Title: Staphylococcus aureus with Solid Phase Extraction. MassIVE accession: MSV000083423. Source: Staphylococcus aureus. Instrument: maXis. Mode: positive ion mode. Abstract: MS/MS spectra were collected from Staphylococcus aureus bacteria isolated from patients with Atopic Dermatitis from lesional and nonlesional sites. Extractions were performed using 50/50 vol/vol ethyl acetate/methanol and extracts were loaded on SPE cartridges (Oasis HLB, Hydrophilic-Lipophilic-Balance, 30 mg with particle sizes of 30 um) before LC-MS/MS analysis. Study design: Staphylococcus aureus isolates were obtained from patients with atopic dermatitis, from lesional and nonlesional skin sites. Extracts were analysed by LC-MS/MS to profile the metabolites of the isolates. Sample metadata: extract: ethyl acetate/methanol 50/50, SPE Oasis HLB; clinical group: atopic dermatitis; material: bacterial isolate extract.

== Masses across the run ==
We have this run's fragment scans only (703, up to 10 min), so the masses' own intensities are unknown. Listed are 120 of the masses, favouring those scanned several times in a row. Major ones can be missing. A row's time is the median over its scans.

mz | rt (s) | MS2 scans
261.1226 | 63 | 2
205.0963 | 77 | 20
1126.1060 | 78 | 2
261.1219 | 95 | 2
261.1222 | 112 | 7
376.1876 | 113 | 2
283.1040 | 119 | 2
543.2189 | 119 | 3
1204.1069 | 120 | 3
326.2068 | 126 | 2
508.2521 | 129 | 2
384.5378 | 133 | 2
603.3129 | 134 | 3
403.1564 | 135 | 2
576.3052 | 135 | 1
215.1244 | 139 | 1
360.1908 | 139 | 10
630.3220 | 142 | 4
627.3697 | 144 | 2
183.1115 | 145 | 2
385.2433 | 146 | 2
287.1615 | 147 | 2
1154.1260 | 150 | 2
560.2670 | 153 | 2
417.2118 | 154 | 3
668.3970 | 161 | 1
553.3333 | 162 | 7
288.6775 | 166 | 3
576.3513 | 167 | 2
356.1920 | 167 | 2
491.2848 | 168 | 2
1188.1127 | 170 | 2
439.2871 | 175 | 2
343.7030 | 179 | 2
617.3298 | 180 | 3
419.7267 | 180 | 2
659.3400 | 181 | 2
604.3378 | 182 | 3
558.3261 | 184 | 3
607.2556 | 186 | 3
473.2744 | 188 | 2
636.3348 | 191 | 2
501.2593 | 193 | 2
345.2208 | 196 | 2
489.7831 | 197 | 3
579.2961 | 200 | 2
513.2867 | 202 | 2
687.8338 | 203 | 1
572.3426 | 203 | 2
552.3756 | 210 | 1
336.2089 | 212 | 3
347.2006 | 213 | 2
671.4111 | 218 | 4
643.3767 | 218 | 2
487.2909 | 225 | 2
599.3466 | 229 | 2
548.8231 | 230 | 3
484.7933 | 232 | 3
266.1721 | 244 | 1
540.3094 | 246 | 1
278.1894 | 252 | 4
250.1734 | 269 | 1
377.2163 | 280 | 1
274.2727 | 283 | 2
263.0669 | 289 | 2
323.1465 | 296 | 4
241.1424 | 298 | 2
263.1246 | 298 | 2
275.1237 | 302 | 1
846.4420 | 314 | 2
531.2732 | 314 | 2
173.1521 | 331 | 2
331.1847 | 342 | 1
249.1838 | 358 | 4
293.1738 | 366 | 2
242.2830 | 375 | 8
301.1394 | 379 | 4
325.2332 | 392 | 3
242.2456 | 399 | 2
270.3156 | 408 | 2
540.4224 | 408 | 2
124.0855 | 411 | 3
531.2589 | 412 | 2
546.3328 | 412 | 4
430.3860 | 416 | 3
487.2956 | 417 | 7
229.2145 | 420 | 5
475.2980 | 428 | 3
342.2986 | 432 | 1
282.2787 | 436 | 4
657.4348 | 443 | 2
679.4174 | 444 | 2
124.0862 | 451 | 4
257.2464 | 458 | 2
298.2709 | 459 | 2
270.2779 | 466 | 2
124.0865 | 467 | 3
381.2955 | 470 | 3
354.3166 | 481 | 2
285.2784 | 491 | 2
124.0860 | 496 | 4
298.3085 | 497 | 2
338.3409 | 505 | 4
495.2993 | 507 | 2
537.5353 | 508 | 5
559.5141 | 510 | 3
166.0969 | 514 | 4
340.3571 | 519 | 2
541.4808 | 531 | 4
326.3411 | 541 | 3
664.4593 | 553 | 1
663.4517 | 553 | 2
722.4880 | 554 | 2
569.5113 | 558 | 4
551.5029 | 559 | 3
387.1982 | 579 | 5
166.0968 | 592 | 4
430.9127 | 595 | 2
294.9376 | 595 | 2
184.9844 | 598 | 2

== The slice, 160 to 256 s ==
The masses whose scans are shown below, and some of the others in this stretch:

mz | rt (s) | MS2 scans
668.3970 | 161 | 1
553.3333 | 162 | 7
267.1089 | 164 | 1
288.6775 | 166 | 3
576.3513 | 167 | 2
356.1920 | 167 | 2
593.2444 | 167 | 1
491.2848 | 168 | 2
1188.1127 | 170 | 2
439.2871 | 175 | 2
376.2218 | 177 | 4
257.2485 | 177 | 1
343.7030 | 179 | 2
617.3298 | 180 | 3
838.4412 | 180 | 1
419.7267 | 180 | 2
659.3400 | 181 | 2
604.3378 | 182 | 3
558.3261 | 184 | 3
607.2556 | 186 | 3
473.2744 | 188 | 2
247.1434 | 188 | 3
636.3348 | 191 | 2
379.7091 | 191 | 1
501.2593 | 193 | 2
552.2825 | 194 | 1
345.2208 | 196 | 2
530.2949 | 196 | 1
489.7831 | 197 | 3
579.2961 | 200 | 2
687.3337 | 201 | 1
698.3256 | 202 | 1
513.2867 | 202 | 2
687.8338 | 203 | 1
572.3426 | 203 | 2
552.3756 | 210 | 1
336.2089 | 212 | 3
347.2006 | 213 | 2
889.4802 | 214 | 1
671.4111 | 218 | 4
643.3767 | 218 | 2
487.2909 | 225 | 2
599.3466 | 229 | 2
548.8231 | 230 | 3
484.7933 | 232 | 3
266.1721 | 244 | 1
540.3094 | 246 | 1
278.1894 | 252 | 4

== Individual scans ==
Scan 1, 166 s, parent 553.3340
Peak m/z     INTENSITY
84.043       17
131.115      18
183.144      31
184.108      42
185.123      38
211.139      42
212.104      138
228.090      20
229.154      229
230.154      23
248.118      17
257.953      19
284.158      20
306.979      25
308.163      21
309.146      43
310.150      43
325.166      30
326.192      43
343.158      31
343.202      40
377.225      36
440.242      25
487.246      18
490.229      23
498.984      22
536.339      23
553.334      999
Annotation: Ion C26H45N6O7+, likely [M+H]+ of C26H44N6O7; structure open. A better scan would help confirm this.
Fragment ions:
m/z 553.334 precursor
m/z 343.158 C14H23N4O6+
m/z 325.166 C17H25O6+
m/z 310.150 C13H20N5O4+
m/z 309.146 C15H21N2O5+
m/z 308.163 C15H22N3O4+
m/z 248.118 C16H14N3+
m/z 229.154 C11H21N2O3+
m/z 211.139 C6H19N4O4+
m/z 184.108 C8H14N3O2+
m/z 84.043 C4H6NO+

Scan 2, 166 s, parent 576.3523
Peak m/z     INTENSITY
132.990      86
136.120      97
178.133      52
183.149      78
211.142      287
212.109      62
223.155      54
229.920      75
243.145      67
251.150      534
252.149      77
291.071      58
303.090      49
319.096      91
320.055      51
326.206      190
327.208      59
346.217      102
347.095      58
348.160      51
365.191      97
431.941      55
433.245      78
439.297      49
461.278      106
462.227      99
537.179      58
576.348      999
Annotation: Ion C28H46N7O6+, likely [M+H]+ of C28H45N7O6; structure open. Likely class: Polypeptides. A better scan would help confirm this.
Fragment ions:
m/z 576.348 precursor
m/z 348.160 C11H22N7O6+
m/z 347.095 C15H15N4O6+
m/z 346.217 C13H28N7O4+
m/z 291.071 C12H11N4O5+
m/z 252.149 C16H18N3+
m/z 243.145 C10H19N4O3+
m/z 211.142 C11H19N2O2+
m/z 183.149 C10H19N2O+
m/z 178.133 C10H16N3+

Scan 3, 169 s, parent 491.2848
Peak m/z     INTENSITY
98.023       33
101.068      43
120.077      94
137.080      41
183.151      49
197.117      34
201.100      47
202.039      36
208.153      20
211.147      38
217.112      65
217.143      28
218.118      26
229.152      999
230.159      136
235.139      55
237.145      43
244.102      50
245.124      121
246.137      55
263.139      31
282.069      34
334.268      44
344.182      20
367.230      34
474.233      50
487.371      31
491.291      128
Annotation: Tentatively tyrosyl-l-valyl-l-prolyl-l-leucine, CC(C)CC(NC(=O)C1CCCN1C(=O)C(NC(=O)C(N)Cc1ccc(O)cc1)C(C)C)C(=O)O or a related isomer (C25H38N4O6, [M+H]+).
Possible structures for C25H38N4O6 [M+H]+ (probability):
28% tyrosyl-l-valyl-l-prolyl-l-leucine, CC(C)CC(NC(=O)C1CCCN1C(=O)C(NC(=O)C(N)Cc1ccc(O)cc1)C(C)C)C(=O)O
7% CCC(C)C(NC(=O)C1CCCN1C(=O)C(NC(=O)C(N)Cc1ccc(O)cc1)C(C)C)C(=O)O (in silico)
65% none of these
Fragment ions:
m/z 245.124 C9H17N4O4+
m/z 235.139 C8H19N4O4+
m/z 229.152 C11H21N2O3+
m/z 137.080 C5H13O4+
m/z 120.077 C3H10N3O2+

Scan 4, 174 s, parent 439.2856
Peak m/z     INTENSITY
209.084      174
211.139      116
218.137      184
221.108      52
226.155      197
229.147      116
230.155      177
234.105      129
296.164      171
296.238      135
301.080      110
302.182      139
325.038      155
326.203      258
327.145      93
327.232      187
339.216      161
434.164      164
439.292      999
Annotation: Ion C22H39N4O5+, likely [M+H]+ of C22H38N4O5; structure open. A better scan would help confirm this.
Fragment ions:
m/z 439.292 precursor
m/z 326.203 C16H28N3O4+ (loss of C6H11NO)
m/z 296.238 C21H30N+
m/z 296.164 C19H22NO2+
m/z 234.105 C8H16N3O5+
m/z 230.155 C15H20NO+
m/z 226.155 C11H20N3O2+
m/z 221.108 C15H13N2+
m/z 218.137 C10H20NO4+
m/z 211.139 C6H19N4O4+

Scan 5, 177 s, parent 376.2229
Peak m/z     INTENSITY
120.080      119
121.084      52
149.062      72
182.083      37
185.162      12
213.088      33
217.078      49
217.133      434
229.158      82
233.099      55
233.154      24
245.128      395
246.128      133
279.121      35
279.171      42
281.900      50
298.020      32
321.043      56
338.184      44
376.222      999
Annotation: Ion C20H30N3O4+, likely [M+H]+ of C20H29N3O4; structure open.
Possible structures for C20H29N3O4 [M+H]+ (probability):
36% Phe-Pro-Ile, CCC(C)C(NC(=O)C1CCCN1C(=O)C(N)Cc1ccccc1)C(=O)O
4% Pro-Phe-Ile, CCC(C)C(NC(=O)C(Cc1ccccc1)NC(=O)C1CCCN1)C(=O)O
60% none of these
Fragment ions:
m/z 376.222 precursor
m/z 279.171 C15H23N2O3+ (loss of C5H7NO)
m/z 245.128 C14H17N2O2+ (loss of C6H13NO2)
m/z 233.154 C15H21O2+ (loss of C5H9N3O2)
m/z 229.158 C16H21O+ (loss of C4H9N3O3)
m/z 217.133 C13H17N2O+ (loss of C7H13NO3)
m/z 120.080 C8H10N+

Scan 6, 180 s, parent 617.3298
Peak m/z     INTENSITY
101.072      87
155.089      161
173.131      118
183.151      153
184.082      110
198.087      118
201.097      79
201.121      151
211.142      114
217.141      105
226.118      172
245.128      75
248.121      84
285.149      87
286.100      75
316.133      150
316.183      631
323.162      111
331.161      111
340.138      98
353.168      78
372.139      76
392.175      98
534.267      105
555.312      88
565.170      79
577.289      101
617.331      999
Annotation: Small ions: 101.072 C4H9N2O+.

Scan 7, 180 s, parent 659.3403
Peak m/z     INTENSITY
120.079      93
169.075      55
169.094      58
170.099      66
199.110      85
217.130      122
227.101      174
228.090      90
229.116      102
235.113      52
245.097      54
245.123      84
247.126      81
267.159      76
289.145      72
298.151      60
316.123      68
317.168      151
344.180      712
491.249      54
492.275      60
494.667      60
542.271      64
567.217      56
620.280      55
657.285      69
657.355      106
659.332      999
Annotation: Ion C32H47N6O9+, likely [M+H]+ of C32H46N6O9; structure open. Likely class: Carboxylic acids and derivatives. A better scan would help confirm this.
Possible structures for C32H46N6O9 [M+H]+ (probability):
21% CC(N)C(=O)N1CCCC1C(=O)NC(Cc1ccccc1)C(=O)N1CCCC1C(=O)NC(CCC(=O)O)C(=O)NC(C(=O)O)C(C)C (in silico)
79% none of these
Fragment ions:
m/z 659.332 precursor
m/z 344.180 C15H26N3O6+
m/z 316.123 C11H18N5O6+
m/z 247.126 C10H19N2O5+
m/z 245.123 C9H17N4O4+
m/z 199.110 C14H15O+
m/z 169.075 C11H9N2+
m/z 120.079 C8H10N+

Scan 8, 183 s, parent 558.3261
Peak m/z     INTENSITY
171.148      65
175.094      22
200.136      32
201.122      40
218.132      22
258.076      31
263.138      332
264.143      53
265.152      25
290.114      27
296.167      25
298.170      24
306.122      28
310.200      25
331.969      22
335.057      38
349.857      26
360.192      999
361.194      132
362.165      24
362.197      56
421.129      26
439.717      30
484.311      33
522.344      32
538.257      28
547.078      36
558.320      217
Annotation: [M+H]+ of C29H43N5O6; probably CC(C)C(N)C(=O)NC(C(=O)N1CCCC1C(=O)N1CCCC1C(=O)NC(Cc1ccccc1)C(=O)O)C(C)C or a near isomer. Likely class: Polypeptides.
Fragment ions:
m/z 558.320 precursor
m/z 360.192 C19H26N3O4+ (loss of C10H18N2O2)
m/z 263.138 C14H19N2O3+
m/z 201.122 C9H17N2O3+
m/z 171.148 C9H19N2O+

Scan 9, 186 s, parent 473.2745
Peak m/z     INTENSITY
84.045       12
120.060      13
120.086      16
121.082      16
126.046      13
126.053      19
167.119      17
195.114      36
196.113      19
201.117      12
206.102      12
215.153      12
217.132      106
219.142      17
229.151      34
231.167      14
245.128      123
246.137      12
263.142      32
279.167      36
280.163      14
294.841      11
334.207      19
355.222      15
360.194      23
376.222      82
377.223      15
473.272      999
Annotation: Ion C25H37N4O5+, likely [M+H]+ of C25H36N4O5; structure open. Likely class: Polypeptides. A better scan would help confirm this.
Fragment ions:
m/z 473.272 precursor
m/z 376.222 C20H30N3O4+ (loss of C5H7NO)
m/z 280.163 C14H22N3O3+ (loss of C11H15NO2)
m/z 263.142 C19H19O+
m/z 245.128 C14H17N2O2+
m/z 231.167 C11H23N2O3+
m/z 229.151 C11H21N2O3+
m/z 219.142 C8H19N4O3+
m/z 217.132 C13H17N2O+
m/z 215.153 C14H19N2+
m/z 206.102 C8H16NO5+
m/z 196.113 C14H14N+
m/z 167.119 C9H15N2O+
m/z 84.045 C4H6NO+

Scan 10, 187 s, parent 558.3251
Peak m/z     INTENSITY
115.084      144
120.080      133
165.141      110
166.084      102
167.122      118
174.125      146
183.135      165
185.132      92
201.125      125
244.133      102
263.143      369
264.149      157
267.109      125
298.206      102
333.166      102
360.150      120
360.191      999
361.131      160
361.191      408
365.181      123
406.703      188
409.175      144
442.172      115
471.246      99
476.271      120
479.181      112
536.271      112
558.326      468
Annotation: Tentatively CC(C)C(N)C(=O)NC(C(=O)N1CCCC1C(=O)N1CCCC1C(=O)NC(Cc1ccccc1)C(=O)O)C(C)C or a related isomer (C29H43N5O6, [M+H]+). Likely class: Polypeptides. A better scan would help confirm this.
Fragment ions:
m/z 558.326 precursor
m/z 476.271 C25H38N3O6+ (loss of C4H6N2)
m/z 471.246 C26H35N2O6+ (loss of C3H9N3)
m/z 360.191 C19H26N3O4+ (loss of C10H18N2O2)
m/z 360.150 C18H22N3O5+ (loss of C11H22N2O)
m/z 333.166 C19H25O5+
m/z 298.206 C10H28N5O5+
m/z 267.109 C11H15N4O4+
m/z 263.143 C19H19O+
m/z 244.133 C15H18NO2+
m/z 185.132 C14H17+
m/z 120.080 C8H10N+

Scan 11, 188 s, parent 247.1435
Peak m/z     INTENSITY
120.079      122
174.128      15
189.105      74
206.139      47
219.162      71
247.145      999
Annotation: Tentative composition C14H19N2O2+.
Fragment ions:
m/z 247.145 precursor
m/z 174.128 C12H16N+ (loss of C2H3NO2)
m/z 120.079 C8H10N+ (loss of C6H9NO2)

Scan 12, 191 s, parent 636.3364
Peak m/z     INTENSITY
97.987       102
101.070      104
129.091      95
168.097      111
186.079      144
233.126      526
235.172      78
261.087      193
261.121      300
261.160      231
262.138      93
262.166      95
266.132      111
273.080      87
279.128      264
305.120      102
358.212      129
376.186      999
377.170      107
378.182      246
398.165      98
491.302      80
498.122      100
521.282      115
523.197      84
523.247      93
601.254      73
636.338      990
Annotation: Ion C34H46N5O7+, likely [M+H]+ of C34H45N5O7; structure open. A better scan would help confirm this.
Possible structures for C34H45N5O7 [M+H]+ (probability):
5% CC(C)CC(NC(=O)C(N)Cc1ccccc1)C(=O)N1CCCC1C(=O)NC(Cc1ccc(O)cc1)C(=O)N1CCCC1C(=O)O (in silico)
5% CCC(C)C(NC(=O)C(N)Cc1ccccc1)C(=O)N1CCCC1C(=O)NC(Cc1ccc(O)cc1)C(=O)N1CCCC1C(=O)O (in silico)
90% none of these
Fragment ions:
m/z 636.338 precursor
m/z 523.247 C29H35N2O7+ (loss of C5H11N3)
m/z 398.165 C16H24N5O7+
m/z 378.182 C22H24N3O3+
m/z 279.128 C9H19N4O6+
m/z 273.080 C9H13N4O6+
m/z 266.132 C9H20N3O6+
m/z 262.138 C10H20N3O5+
m/z 261.160 C15H21N2O2+
m/z 233.126 C13H17N2O2+
m/z 168.097 C4H14N3O4+
m/z 129.091 C7H13O2+
m/z 101.070 C4H9N2O+
m/z 97.987 C3NO3+

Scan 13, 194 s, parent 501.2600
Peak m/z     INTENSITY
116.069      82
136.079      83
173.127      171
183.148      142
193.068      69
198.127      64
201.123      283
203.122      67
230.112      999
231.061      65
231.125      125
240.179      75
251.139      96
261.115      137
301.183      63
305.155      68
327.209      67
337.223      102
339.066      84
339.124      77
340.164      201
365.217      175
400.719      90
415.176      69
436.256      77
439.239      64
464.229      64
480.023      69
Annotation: Small ions: 116.069 C5H10NO2+.

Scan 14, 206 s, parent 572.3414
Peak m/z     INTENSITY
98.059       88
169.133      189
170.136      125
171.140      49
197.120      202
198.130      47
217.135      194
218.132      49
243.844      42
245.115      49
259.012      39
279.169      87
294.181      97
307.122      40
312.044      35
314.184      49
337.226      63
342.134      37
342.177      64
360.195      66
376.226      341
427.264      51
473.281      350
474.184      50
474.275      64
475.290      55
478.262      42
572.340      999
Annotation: Tentatively CC(C)CC(NC(=O)C(Cc1ccccc1)NC(=O)C1CCCN1C(=O)C1CCCN1C(=O)C(N)C(C)C)C(=O)O or a related isomer (C30H45N5O6, [M+H]+). A better scan would help confirm this.
Possible structures for C30H45N5O6 [M+H]+ (probability):
24% CC(C)CC(NC(=O)C(Cc1ccccc1)NC(=O)C1CCCN1C(=O)C1CCCN1C(=O)C(N)C(C)C)C(=O)O
76% none of these
Fragment ions:
m/z 572.340 precursor
m/z 475.290 C25H39N4O5+ (loss of C5H7NO)
m/z 376.226 C25H30NO2+ (loss of C5H16N4O4)
m/z 360.195 C19H26N3O4+
m/z 342.134 C19H20NO5+
m/z 307.122 C22H15N2+
m/z 279.169 C15H23N2O3+
m/z 245.115 C15H17O3+
m/z 169.133 C9H17N2O+
m/z 98.059 C5H8NO+

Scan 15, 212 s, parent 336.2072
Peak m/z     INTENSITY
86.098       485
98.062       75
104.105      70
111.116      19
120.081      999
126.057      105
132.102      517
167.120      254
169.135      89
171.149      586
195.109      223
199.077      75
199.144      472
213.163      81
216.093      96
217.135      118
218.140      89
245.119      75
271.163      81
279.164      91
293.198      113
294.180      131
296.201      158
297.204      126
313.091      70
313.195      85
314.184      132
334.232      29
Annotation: Small ions: 104.105 C5H14NO+, 86.098 C5H12N+.

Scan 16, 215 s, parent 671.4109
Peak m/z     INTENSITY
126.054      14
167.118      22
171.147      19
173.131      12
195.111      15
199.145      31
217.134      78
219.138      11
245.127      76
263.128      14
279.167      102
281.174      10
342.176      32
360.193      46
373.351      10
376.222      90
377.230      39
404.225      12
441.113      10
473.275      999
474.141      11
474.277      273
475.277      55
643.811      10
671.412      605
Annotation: Tentatively CC(C)CC(NC(=O)C(Cc1ccccc1)NC(=O)C1CCCN1C(=O)C1CCCN1C(=O)C(NC(=O)C(N)C(C)C)C(C)C)C(=O)O or a related isomer (C35H54N6O7, [M+H]+). Likely class: Polypeptides.
Fragment ions:
m/z 671.412 precursor
m/z 245.127 C14H17N2O2+
m/z 217.134 C13H17N2O+

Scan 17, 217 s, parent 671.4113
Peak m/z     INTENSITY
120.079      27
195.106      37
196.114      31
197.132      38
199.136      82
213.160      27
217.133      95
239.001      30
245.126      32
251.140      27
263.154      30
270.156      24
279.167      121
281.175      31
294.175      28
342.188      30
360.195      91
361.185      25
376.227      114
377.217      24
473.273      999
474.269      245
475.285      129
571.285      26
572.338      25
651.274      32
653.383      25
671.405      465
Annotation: Tentatively CC(C)CC(NC(=O)C(Cc1ccccc1)NC(=O)C1CCCN1C(=O)C1CCCN1C(=O)C(NC(=O)C(N)C(C)C)C(C)C)C(=O)O or a related isomer (C35H54N6O7, [M+H]+). Likely class: Polypeptides. A better scan would help confirm this.
Fragment ions:
m/z 671.405 precursor
m/z 474.269 C24H36N5O5+ (loss of C11H19NO2)
m/z 376.227 C25H30NO2+
m/z 360.195 C24H26NO2+
m/z 217.133 C13H17N2O+

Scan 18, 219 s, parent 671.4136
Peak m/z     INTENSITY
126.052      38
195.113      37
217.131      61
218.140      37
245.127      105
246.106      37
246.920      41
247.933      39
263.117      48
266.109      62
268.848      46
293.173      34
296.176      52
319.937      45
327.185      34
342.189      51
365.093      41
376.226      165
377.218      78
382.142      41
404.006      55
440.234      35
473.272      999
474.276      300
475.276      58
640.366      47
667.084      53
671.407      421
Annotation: Tentatively CC(C)CC(NC(=O)C(Cc1ccccc1)NC(=O)C1CCCN1C(=O)C1CCCN1C(=O)C(NC(=O)C(N)C(C)C)C(C)C)C(=O)O or a related isomer (C35H54N6O7, [M+H]+). Likely class: Polypeptides.
Fragment ions:
m/z 671.407 precursor
m/z 640.366 C34H50N5O7+ (loss of CH5N)
m/z 382.142 C20H20N3O5+
m/z 296.176 C18H22N3O+
m/z 263.117 C17H15N2O+
m/z 245.127 C14H17N2O2+

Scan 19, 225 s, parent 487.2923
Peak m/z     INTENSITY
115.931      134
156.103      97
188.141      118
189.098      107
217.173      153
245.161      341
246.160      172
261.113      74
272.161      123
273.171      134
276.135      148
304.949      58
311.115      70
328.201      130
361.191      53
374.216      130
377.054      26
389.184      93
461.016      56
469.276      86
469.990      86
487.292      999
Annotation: Ion C26H39N4O5+, likely [M+H]+ of C26H38N4O5; structure open. A better scan would help confirm this.
Fragment ions:
m/z 487.292 precursor
m/z 469.276 C26H37N4O4+ (loss of H2O)
m/z 389.184 C19H25N4O5+ (loss of C7H14)
m/z 361.191 C23H25N2O2+
m/z 328.201 C19H26N3O2+ (loss of C7H13NO3)
m/z 276.135 C14H18N3O3+
m/z 246.160 C14H20N3O+
m/z 189.098 C6H13N4O3+
m/z 188.141 C13H18N+

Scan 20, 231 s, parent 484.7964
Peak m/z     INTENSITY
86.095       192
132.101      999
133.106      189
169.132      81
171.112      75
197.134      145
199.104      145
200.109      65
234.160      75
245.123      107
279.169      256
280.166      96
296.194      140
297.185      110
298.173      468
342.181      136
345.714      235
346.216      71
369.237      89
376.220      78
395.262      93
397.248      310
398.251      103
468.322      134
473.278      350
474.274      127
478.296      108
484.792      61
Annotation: Small ions: 86.095 C5H12N+.

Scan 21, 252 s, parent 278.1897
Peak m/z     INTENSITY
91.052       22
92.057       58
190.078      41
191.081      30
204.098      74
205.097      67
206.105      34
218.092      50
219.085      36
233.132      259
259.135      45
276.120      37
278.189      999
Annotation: Ion formula C20H24N+; adduct and structure open.

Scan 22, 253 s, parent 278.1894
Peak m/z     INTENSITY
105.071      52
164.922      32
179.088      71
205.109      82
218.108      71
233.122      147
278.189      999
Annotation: Ion formula C20H24N+; adduct and structure open. A better scan would help confirm this.

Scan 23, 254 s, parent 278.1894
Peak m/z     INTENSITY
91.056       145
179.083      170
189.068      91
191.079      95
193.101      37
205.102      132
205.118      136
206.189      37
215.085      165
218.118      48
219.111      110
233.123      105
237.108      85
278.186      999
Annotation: Ion formula C20H24N+; adduct and structure open. A better scan would help confirm this.

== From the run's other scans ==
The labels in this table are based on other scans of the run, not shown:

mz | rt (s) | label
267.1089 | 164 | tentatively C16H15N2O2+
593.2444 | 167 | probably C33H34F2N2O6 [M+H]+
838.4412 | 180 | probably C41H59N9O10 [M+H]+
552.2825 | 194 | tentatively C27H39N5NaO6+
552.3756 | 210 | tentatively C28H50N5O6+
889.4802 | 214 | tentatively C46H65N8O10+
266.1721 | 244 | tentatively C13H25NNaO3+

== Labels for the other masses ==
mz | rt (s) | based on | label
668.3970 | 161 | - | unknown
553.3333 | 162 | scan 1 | probably C26H44N6O7 [M+H]+
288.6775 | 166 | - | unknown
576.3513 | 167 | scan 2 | probably C28H45N7O6 [M+H]+
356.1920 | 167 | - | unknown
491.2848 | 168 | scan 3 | tentatively tyrosyl-l-valyl-l-prolyl-l-leucine or an isomer, C25H38N4O6 [M+H]+
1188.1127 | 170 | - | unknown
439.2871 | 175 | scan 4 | probably C22H38N4O5 [M+H]+
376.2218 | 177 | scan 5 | probably C20H29N3O4 [M+H]+
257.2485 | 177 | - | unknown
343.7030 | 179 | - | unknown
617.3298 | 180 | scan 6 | unknown
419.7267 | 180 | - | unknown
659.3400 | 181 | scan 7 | probably C32H46N6O9 [M+H]+
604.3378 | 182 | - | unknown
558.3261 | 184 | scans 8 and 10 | likely CC(C)C(N)C(=O)NC(C(=O)N1CCCC1C(=O)N1CCCC1C(=O)NC(Cc1ccccc1)C(=O)O)C(C)C or an isomer, C29H43N5O6 [M+H]+
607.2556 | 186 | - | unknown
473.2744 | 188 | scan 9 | probably C25H36N4O5 [M+H]+
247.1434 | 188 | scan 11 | tentatively C14H19N2O2+
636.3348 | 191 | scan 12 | probably C34H45N5O7 [M+H]+
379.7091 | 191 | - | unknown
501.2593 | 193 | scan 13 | unknown
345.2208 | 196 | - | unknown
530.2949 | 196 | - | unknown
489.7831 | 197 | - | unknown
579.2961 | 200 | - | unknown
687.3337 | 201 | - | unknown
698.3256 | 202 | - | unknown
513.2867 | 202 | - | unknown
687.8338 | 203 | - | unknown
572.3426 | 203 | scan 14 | tentatively CC(C)CC(NC(=O)C(Cc1ccccc1)NC(=O)C1CCCN1C(=O)C1CCCN1C(=O)C(N)C(C)C)C(=O)O or an isomer, C30H45N5O6 [M+H]+
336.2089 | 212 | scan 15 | unknown
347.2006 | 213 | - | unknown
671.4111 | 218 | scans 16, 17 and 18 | tentatively CC(C)CC(NC(=O)C(Cc1ccccc1)NC(=O)C1CCCN1C(=O)C1CCCN1C(=O)C(NC(=O)C(N)C(C)C)C(C)C)C(=O)O or an isomer, C35H54N6O7 [M+H]+
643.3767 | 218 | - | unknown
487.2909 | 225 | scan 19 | probably C26H38N4O5 [M+H]+
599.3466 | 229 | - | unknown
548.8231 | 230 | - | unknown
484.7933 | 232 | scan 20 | unknown
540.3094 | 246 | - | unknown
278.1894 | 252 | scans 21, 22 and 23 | probably C20H24N+